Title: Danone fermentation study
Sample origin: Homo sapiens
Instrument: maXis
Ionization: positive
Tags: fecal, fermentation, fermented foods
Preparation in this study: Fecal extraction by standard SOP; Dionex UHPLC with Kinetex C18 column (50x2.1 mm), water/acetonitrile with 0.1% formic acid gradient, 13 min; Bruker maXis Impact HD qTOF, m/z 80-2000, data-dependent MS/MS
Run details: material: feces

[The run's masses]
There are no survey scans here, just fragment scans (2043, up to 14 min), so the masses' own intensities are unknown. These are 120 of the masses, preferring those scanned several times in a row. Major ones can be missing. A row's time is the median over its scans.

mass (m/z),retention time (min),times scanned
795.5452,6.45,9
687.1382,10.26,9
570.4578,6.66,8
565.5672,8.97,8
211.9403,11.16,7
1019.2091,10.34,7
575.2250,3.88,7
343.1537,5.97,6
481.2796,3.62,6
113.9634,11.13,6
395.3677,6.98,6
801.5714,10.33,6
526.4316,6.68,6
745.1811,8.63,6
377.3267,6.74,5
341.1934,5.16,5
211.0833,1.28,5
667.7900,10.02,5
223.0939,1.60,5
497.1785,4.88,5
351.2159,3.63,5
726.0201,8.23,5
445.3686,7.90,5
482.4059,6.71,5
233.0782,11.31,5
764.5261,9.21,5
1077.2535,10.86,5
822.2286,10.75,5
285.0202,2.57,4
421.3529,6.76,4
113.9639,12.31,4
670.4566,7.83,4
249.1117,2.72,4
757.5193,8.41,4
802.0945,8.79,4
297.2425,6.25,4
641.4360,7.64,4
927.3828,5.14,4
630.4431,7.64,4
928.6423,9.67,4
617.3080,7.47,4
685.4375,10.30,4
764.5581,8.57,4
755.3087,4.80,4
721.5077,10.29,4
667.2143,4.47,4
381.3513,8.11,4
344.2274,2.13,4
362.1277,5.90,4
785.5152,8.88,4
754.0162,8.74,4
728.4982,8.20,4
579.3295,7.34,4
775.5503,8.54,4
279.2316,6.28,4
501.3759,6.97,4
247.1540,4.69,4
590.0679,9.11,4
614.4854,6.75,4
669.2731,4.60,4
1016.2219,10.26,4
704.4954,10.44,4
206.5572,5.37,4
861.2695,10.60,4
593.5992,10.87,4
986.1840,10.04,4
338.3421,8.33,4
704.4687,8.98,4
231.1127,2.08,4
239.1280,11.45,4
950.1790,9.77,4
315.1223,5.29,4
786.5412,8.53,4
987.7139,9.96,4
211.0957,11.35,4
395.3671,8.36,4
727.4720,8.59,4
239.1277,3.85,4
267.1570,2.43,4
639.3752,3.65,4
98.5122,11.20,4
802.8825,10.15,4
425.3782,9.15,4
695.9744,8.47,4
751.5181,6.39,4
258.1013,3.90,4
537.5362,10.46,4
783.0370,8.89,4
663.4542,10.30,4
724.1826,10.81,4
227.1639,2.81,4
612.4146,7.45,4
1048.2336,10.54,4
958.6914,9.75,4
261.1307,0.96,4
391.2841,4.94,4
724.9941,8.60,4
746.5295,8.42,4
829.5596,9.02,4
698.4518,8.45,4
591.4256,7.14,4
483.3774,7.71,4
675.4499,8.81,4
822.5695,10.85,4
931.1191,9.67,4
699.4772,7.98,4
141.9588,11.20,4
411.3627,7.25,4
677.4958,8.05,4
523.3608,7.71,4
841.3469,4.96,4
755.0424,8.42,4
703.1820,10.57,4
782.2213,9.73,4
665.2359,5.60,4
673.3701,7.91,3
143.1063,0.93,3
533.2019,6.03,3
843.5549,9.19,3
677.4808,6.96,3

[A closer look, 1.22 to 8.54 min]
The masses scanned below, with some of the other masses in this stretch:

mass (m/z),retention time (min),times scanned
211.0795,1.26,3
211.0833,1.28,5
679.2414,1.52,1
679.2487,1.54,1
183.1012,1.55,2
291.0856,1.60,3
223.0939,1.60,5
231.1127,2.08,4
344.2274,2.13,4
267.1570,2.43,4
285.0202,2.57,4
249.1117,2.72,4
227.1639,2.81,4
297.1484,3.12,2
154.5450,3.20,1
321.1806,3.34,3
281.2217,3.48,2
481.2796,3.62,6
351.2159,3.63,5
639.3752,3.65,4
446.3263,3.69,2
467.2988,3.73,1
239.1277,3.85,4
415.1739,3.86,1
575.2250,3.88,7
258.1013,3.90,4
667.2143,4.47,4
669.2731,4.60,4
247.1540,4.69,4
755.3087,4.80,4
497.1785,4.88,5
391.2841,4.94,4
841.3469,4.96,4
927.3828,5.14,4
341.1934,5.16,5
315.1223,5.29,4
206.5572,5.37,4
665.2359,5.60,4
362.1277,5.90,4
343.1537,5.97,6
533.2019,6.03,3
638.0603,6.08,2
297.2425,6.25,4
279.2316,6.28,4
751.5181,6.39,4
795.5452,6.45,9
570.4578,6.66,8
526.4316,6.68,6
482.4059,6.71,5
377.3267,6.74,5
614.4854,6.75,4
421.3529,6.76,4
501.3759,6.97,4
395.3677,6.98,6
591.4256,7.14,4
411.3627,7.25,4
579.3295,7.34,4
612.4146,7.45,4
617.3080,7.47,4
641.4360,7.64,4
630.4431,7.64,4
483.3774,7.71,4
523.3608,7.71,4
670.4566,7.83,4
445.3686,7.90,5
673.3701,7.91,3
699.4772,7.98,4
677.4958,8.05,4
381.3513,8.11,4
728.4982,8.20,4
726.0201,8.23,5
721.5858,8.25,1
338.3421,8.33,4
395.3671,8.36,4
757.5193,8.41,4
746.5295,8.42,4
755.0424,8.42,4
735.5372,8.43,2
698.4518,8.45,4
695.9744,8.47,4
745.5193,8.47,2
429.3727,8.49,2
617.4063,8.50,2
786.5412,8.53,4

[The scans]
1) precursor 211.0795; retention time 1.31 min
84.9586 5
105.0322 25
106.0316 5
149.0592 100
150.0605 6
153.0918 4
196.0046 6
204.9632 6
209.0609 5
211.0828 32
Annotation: Likely formula C11H15O2S ([M]+, ion C11H15O2S+). This scan alone may not settle the call.
Chance of each structure for C11H15O2S [M]+:
0.18 C[S+](C)CCOC(=O)c1ccccc1 (in silico)
0.82 other
Assigned peaks:
149.0592 C9H9O2+ (C2H6S lost)
153.0918 C9H13O2+ (C2H2S lost)

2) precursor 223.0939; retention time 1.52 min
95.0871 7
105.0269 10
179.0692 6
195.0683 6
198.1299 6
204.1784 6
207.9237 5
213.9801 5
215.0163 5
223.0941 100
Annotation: Tentative composition C10H16NaO4+. This scan alone may not settle the call.

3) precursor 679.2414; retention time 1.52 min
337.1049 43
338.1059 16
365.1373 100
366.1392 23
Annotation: Tentative composition C35H35N8O5S+. This scan alone may not settle the call.
Chance of each structure for C35H34N8O5S [M+H]+:
0.19 [C-]#[N+]C(=Cc1cc2c(s1)-c1ccc(N(C)CCOC(=O)NCc3ccc(COc4nc(N)nc5nc[nH]c45)cc3)cc1C2(C)C)C(=O)OC
0.07 COC(=O)C(C#N)=Cc1cc2c(s1)-c1ccc(N(C)CCOC(=O)NCc3ccc(COc4nc(N)nc5nc[nH]c45)cc3)cc1C2(C)C
0.74 other

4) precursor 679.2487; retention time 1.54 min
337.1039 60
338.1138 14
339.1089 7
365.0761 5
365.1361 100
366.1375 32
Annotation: Tentative composition C35H35N8O5S+. This scan alone may not settle the call.
Chance of each structure for C35H34N8O5S [M+H]+:
0.14 [C-]#[N+]C(=Cc1cc2c(s1)-c1ccc(N(C)CCOC(=O)NCc3ccc(COc4nc(N)nc5nc[nH]c45)cc3)cc1C2(C)C)C(=O)OC
0.05 COC(=O)C(C#N)=Cc1cc2c(s1)-c1ccc(N(C)CCOC(=O)NCc3ccc(COc4nc(N)nc5nc[nH]c45)cc3)cc1C2(C)C
0.81 other

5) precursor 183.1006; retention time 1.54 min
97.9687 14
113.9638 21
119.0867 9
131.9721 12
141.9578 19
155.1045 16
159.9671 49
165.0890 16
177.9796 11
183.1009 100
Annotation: The ion is C10H15O3+. This scan alone may not settle the call.

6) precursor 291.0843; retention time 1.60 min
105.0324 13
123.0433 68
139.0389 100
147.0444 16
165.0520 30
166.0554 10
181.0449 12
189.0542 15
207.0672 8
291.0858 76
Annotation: The ion is C15H15O6+. This scan alone may not settle the call.
Chance of each structure for C15H14O6 [M+H]+:
0.07 epicatechin, Oc1cc(O)c2c(c1)OC(c1ccc(O)c(O)c1)C(O)C2
0.07 O=C1C=CC(C2Oc3cc(O)cc(O)c3CC2O)CC1=O
0.86 other
Assigned peaks:
105.0324 C7H5O+
123.0433 C7H7O2+
139.0389 C7H7O3+
147.0444 C9H7O2+
189.0542 C11H9O3+
291.0858 precursor

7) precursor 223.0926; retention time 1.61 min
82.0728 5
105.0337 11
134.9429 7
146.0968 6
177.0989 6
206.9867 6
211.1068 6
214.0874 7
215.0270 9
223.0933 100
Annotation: Tentative composition C10H16NaO4+. This scan alone may not settle the call.

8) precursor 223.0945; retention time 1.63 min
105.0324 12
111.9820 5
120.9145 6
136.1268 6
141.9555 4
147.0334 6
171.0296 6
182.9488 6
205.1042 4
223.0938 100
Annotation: Tentative composition C10H16NaO4+. This scan alone may not settle the call.

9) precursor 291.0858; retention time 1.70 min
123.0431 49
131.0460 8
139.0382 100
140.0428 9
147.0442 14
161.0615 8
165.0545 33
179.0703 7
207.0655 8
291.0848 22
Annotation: [M+H]+ of C15H14O6. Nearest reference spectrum epicatechin, Oc1cc(O)c2c(c1)OC(c1ccc(O)c(O)c1)C(O)C2; the fit is partial, so an isomer is as likely. Ambiguous: 3`,4,4`,5,7-Pentahydroxyflavan (Oc1cc(O)c2c(c1)OC(c1ccc(O)c(O)c1)CC2O) fits too. Compound class: Flavonoids.
Assigned peaks:
123.0431 C7H7O2+
139.0382 C7H7O3+
147.0442 C9H7O2+
165.0545 C9H9O3+
179.0703 C10H11O3+
207.0655 C11H11O4+ (C4H4O2 lost)
291.0848 precursor

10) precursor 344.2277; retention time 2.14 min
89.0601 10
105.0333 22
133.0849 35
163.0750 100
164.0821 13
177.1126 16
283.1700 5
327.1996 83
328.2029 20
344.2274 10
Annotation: [M+NH4]+ of C14H30O8: heptaethylene glycol, OCCOCCOCCOCCOCCOCCOCCO. Class: Organooxygen compounds.
Chance of each structure for C14H30O8 [M+NH4]+:
0.90 heptaethylene glycol, OCCOCCOCCOCCOCCOCCOCCO
0.10 other
Assigned peaks:
89.0601 C4H9O2+
105.0333 C7H5O+
133.0849 C6H13O3+
163.0750 C10H11O2+
164.0821 C10H12O2+•
177.1126 C8H17O4+
327.1996 C14H31O8+ (NH3 lost)
344.2274 precursor

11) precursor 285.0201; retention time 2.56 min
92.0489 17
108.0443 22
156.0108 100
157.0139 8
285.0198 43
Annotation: [M+H]+ of C10H9ClN4O2S: Sulfachloropyridazine, Nc1ccc(S(=O)(=O)Nc2ccc(Cl)nn2)cc1. Class: Benzene and substituted derivatives.
Chance of each structure for C10H9ClN4O2S [M+H]+:
0.90 Sulfachloropyridazine, Nc1ccc(S(=O)(=O)Nc2ccc(Cl)nn2)cc1
0.04 Sulfaclozine, Nc1ccc(S(=O)(=O)Nc2cncc(Cl)n2)cc1
0.06 other
Assigned peaks:
92.0489 C6H6N+
108.0443 C6H6NO+
156.0108 C6H6NO2S+
285.0198 precursor

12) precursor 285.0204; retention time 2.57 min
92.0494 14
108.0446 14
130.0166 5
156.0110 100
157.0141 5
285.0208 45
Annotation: C10H9ClN4O2S, seen as [M+H]+. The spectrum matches Sulfachloropyridazine, c1(NS(=O)(=O)c2ccc(N)cc2)ccc(Cl)nn1 (MSI level 2). Could also be Sulfaclozine (Nc1ccc(S(=O)(=O)Nc2cncc(Cl)n2)cc1). (Benzenoids / Benzene and substituted derivatives).
Assigned peaks:
92.0494 C6H6N+
108.0446 C6H6NO+
130.0166 C4H5ClN3+
156.0110 C6H6NO2S+
285.0208 precursor

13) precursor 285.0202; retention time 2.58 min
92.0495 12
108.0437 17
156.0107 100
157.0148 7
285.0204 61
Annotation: [M+H]+ of Sulfachloropyridazine (C10H9ClN4O2S); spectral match. Nc1ccc(S(=O)(=O)Nc2ccc(Cl)nn2)cc1 Could also be Sulfaclozine (Nc1ccc(S(=O)(=O)Nc2cncc(Cl)n2)cc1). (Benzenoids > Benzene and substituted derivatives).
Assigned peaks:
92.0495 C6H6N+
108.0437 C6H6NO+
156.0107 C6H6NO2S+
285.0204 precursor

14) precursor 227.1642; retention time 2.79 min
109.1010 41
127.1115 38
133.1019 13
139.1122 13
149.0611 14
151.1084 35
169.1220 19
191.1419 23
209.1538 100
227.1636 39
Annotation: The ion is C13H23O3+.
Assigned peaks:
109.1010 C8H13+
127.1115 C8H15O+
133.1019 C10H13+
139.1122 C9H15O+ (C4H8O2 lost)
169.1220 C10H17O2+ (C3H6O lost)
191.1419 C13H19O+ (2 H2O lost)
209.1538 C13H21O2+ (H2O lost)
227.1636 precursor

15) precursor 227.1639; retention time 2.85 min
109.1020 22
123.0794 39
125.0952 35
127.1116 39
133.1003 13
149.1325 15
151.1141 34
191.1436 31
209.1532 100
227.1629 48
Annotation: The ion is C13H23O3+.
Assigned peaks:
109.1020 C8H13+
123.0794 C8H11O+
125.0952 C8H13O+
127.1116 C8H15O+
133.1003 C10H13+
149.1325 C11H17+ (C2H6O3 lost)
191.1436 C13H19O+ (2 H2O lost)
209.1532 C13H21O2+ (H2O lost)
227.1629 precursor

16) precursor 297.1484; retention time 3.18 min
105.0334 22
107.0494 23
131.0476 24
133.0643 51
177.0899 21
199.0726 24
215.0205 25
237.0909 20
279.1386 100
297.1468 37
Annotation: The ion is C19H21O3+.
Assigned peaks:
105.0334 C7H5O+
107.0494 C7H7O+
133.0643 C9H9O+
177.0899 C11H13O2+
237.0909 C16H13O2+ (C3H8O lost)
279.1386 C19H19O2+ (H2O lost)
297.1468 precursor

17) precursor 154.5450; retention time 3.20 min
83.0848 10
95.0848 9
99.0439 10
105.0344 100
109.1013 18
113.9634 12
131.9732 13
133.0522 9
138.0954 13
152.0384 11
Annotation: Unassigned.

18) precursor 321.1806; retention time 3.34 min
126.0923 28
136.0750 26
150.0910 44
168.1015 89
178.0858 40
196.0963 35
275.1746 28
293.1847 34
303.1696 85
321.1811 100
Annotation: Likely formula C17H24N2O4 ([M+H]+, ion C17H25N2O4+).
Assigned peaks:
136.0750 C8H10NO+
150.0910 C9H12NO+
168.1015 C9H14NO2+
178.0858 C10H12NO2+
196.0963 C10H14NO3+
275.1746 C16H23N2O2+ (CH2O2 lost)
293.1847 C16H25N2O3+ (CO lost)
303.1696 C17H23N2O3+ (H2O lost)
321.1811 precursor

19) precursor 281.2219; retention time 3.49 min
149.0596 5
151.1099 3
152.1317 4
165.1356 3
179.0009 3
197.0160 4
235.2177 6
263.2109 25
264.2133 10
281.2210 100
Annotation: The ion is C16H29N2O2+.
Chance of each structure for C16H28N2O2 [M+H]+:
0.15 5-methyl-2-undecyl-1H-imidazole-4-carboxylic acid, CCCCCCCCCCCc1nc(C(=O)O)c(C)[nH]1
0.85 other
Assigned peaks:
149.0596 C9H9O2+
235.2177 C15H27N2+ (CH2O2 lost)
263.2109 C16H27N2O+ (H2O lost)
281.2210 precursor

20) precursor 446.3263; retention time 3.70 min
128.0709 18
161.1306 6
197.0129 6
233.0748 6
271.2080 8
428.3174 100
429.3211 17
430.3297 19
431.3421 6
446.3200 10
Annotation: The ion is C27H44NO4+. Class: Steroids and steroid derivatives.
Assigned peaks:
128.0709 C6H10NO2+
428.3174 C27H42NO3+ (H2O lost)

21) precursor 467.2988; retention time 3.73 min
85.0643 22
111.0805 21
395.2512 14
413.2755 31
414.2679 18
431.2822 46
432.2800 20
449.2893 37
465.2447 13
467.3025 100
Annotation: Tentative composition C26H43O7+.

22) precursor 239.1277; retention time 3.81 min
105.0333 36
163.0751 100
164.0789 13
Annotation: Likely formula C13H18O4 ([M+H]+, ion C13H19O4+). Class: Benzene and substituted derivatives.
Chance of each structure for C13H18O4 [M+H]+:
0.19 1-(2-hydroxypropoxy)propan-2-yl benzoate, CC(O)COCC(C)OC(=O)c1ccccc1
0.09 1-(1-hydroxypropan-2-yloxy)propan-2-yl benzoate, CC(CO)OCC(C)OC(=O)c1ccccc1
0.08 2-(2-hydroxypropoxy)propyl benzoate, CC(O)COC(C)COC(=O)c1ccccc1
0.06 3-(3-hydroxypropoxy)propyl benzoate, O=C(OCCCOCCCO)c1ccccc1
0.04 2-(1-hydroxypropan-2-yloxy)propyl benzoate, CC(CO)OC(C)COC(=O)c1ccccc1
0.54 other
Assigned peaks:
105.0333 C7H5O+
163.0751 C10H11O2+ (C3H8O2 lost)

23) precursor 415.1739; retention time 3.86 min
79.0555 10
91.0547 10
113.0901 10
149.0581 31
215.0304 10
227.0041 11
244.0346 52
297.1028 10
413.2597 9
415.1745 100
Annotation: Fragments with one fitting formula: 91.0547 C7H7+. Commonly read as 91.0547 (benzyl or tropylium), though other structures fit.

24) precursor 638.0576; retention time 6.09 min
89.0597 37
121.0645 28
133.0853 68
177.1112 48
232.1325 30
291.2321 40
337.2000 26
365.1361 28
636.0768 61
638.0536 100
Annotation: Fragments with one fitting formula: 89.0597 C4H9O2+. Commonly read as 89.0597 (polyethylene glycol unit), though other structures fit.

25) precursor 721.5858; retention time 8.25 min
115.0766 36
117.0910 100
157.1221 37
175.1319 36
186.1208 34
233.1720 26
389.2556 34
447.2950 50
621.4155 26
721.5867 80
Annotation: Fragments with one fitting formula: 117.0910 C6H13O2+.

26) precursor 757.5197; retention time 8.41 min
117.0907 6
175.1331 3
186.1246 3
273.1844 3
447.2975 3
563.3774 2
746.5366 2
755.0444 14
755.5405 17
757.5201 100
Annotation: Tentative composition C41H75NO9P+. The selected precursor is its M+1 isotope peak.

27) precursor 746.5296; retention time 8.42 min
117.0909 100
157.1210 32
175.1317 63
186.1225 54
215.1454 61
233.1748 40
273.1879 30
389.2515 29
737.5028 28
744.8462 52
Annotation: No confident match or formula.

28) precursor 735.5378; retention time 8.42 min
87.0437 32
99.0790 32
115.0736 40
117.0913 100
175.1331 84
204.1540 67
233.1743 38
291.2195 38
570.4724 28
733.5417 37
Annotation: Fragments with one fitting formula: 117.0913 C6H13O2+, 87.0437 C4H7O2+.

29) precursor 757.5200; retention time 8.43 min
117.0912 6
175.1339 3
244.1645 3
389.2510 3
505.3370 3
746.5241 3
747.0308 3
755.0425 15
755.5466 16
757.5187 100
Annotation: Tentative composition C41H75NO9P+. The selected precursor is its M+1 isotope peak.

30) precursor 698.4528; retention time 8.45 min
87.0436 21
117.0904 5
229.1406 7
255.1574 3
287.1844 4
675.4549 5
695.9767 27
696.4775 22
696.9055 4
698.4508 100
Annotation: Fragments with one fitting formula: 87.0436 C4H7O2+.

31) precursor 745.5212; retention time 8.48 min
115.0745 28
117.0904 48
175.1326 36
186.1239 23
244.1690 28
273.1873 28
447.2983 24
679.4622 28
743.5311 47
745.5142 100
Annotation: No confident match or formula.

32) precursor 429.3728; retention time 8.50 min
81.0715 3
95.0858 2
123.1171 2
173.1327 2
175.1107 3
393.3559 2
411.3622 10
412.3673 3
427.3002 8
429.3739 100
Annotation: The ion is C29H49O2+.

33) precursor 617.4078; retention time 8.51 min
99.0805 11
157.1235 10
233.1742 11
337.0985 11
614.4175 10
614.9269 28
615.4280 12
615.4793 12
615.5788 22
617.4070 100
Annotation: Tentative composition C36H57O8+. This scan alone may not settle the call.

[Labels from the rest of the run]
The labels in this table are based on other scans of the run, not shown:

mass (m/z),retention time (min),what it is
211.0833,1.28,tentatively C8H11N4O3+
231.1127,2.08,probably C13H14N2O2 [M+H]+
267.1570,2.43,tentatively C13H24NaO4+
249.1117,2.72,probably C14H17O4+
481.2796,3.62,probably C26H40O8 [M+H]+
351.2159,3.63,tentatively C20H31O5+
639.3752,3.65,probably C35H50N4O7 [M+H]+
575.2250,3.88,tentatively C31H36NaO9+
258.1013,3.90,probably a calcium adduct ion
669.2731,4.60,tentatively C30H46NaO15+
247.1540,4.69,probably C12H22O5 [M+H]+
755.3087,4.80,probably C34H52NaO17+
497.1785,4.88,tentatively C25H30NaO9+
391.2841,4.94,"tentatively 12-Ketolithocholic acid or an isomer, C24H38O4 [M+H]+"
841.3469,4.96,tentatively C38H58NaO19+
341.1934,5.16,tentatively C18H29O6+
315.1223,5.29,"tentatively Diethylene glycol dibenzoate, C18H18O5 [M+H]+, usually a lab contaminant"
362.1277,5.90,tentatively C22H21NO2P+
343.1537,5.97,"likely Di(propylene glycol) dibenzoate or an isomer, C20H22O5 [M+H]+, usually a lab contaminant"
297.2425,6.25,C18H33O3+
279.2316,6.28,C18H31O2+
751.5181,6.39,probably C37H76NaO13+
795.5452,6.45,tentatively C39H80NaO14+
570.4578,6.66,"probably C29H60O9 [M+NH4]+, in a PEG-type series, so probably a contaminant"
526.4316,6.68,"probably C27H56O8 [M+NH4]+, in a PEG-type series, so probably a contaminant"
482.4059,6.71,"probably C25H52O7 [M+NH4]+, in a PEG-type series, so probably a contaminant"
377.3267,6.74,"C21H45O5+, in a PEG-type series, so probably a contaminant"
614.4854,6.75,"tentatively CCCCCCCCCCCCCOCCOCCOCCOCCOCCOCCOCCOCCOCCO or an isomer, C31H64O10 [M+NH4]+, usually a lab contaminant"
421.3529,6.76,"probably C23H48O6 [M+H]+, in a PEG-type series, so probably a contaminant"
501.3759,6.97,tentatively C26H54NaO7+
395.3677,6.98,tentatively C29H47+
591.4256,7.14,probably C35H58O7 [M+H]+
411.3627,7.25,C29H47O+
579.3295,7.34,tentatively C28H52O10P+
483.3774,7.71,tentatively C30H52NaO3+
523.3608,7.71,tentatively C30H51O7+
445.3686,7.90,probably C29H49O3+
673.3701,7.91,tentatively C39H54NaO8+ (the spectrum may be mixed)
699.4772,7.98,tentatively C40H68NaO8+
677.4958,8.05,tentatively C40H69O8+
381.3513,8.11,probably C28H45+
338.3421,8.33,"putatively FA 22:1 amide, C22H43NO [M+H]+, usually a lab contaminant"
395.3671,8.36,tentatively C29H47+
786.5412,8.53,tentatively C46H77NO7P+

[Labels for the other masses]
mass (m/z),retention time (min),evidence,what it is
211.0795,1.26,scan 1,probably C11H15O2S [M]+
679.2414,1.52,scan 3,tentatively C35H35N8O5S+
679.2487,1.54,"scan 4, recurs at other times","tentatively C35H35N8O5S+ (perhaps background, or a peak's tail)"
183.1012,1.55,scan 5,probably C10H15O3+
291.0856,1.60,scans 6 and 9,"tentatively epicatechin or an isomer, C15H14O6 [M+H]+"
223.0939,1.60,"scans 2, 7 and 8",tentatively C10H16NaO4+
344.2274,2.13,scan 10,"heptaethylene glycol, C14H30O8 [M+NH4]+, usually a lab contaminant"
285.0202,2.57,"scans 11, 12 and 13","Sulfachloropyridazine, C10H9ClN4O2S [M+H]+, often an added standard"
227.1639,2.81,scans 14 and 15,C13H23O3+
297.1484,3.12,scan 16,C19H21O3+
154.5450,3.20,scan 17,unknown
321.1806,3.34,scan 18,probably C17H24N2O4 [M+H]+
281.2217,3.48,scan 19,C16H29N2O2+
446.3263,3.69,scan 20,C27H44NO4+
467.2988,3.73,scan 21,tentatively C26H43O7+
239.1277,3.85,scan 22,probably C13H18O4 [M+H]+
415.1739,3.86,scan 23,unknown
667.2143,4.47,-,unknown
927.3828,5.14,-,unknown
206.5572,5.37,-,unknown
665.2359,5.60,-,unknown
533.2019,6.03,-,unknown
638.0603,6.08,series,"probably a PEG-type polymer or detergent, in a series with steps of C2H4O"
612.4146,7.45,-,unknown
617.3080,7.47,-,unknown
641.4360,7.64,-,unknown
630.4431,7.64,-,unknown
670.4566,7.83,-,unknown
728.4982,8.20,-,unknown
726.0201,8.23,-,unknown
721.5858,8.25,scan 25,unknown
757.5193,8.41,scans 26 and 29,perhaps an isotope peak of C41H75NO9P+
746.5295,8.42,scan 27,unknown
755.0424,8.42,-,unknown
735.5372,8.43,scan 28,unknown
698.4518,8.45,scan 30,unknown
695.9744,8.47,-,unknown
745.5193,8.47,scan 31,unknown
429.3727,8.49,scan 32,probably C29H49O2+
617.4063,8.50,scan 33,tentatively C36H57O8+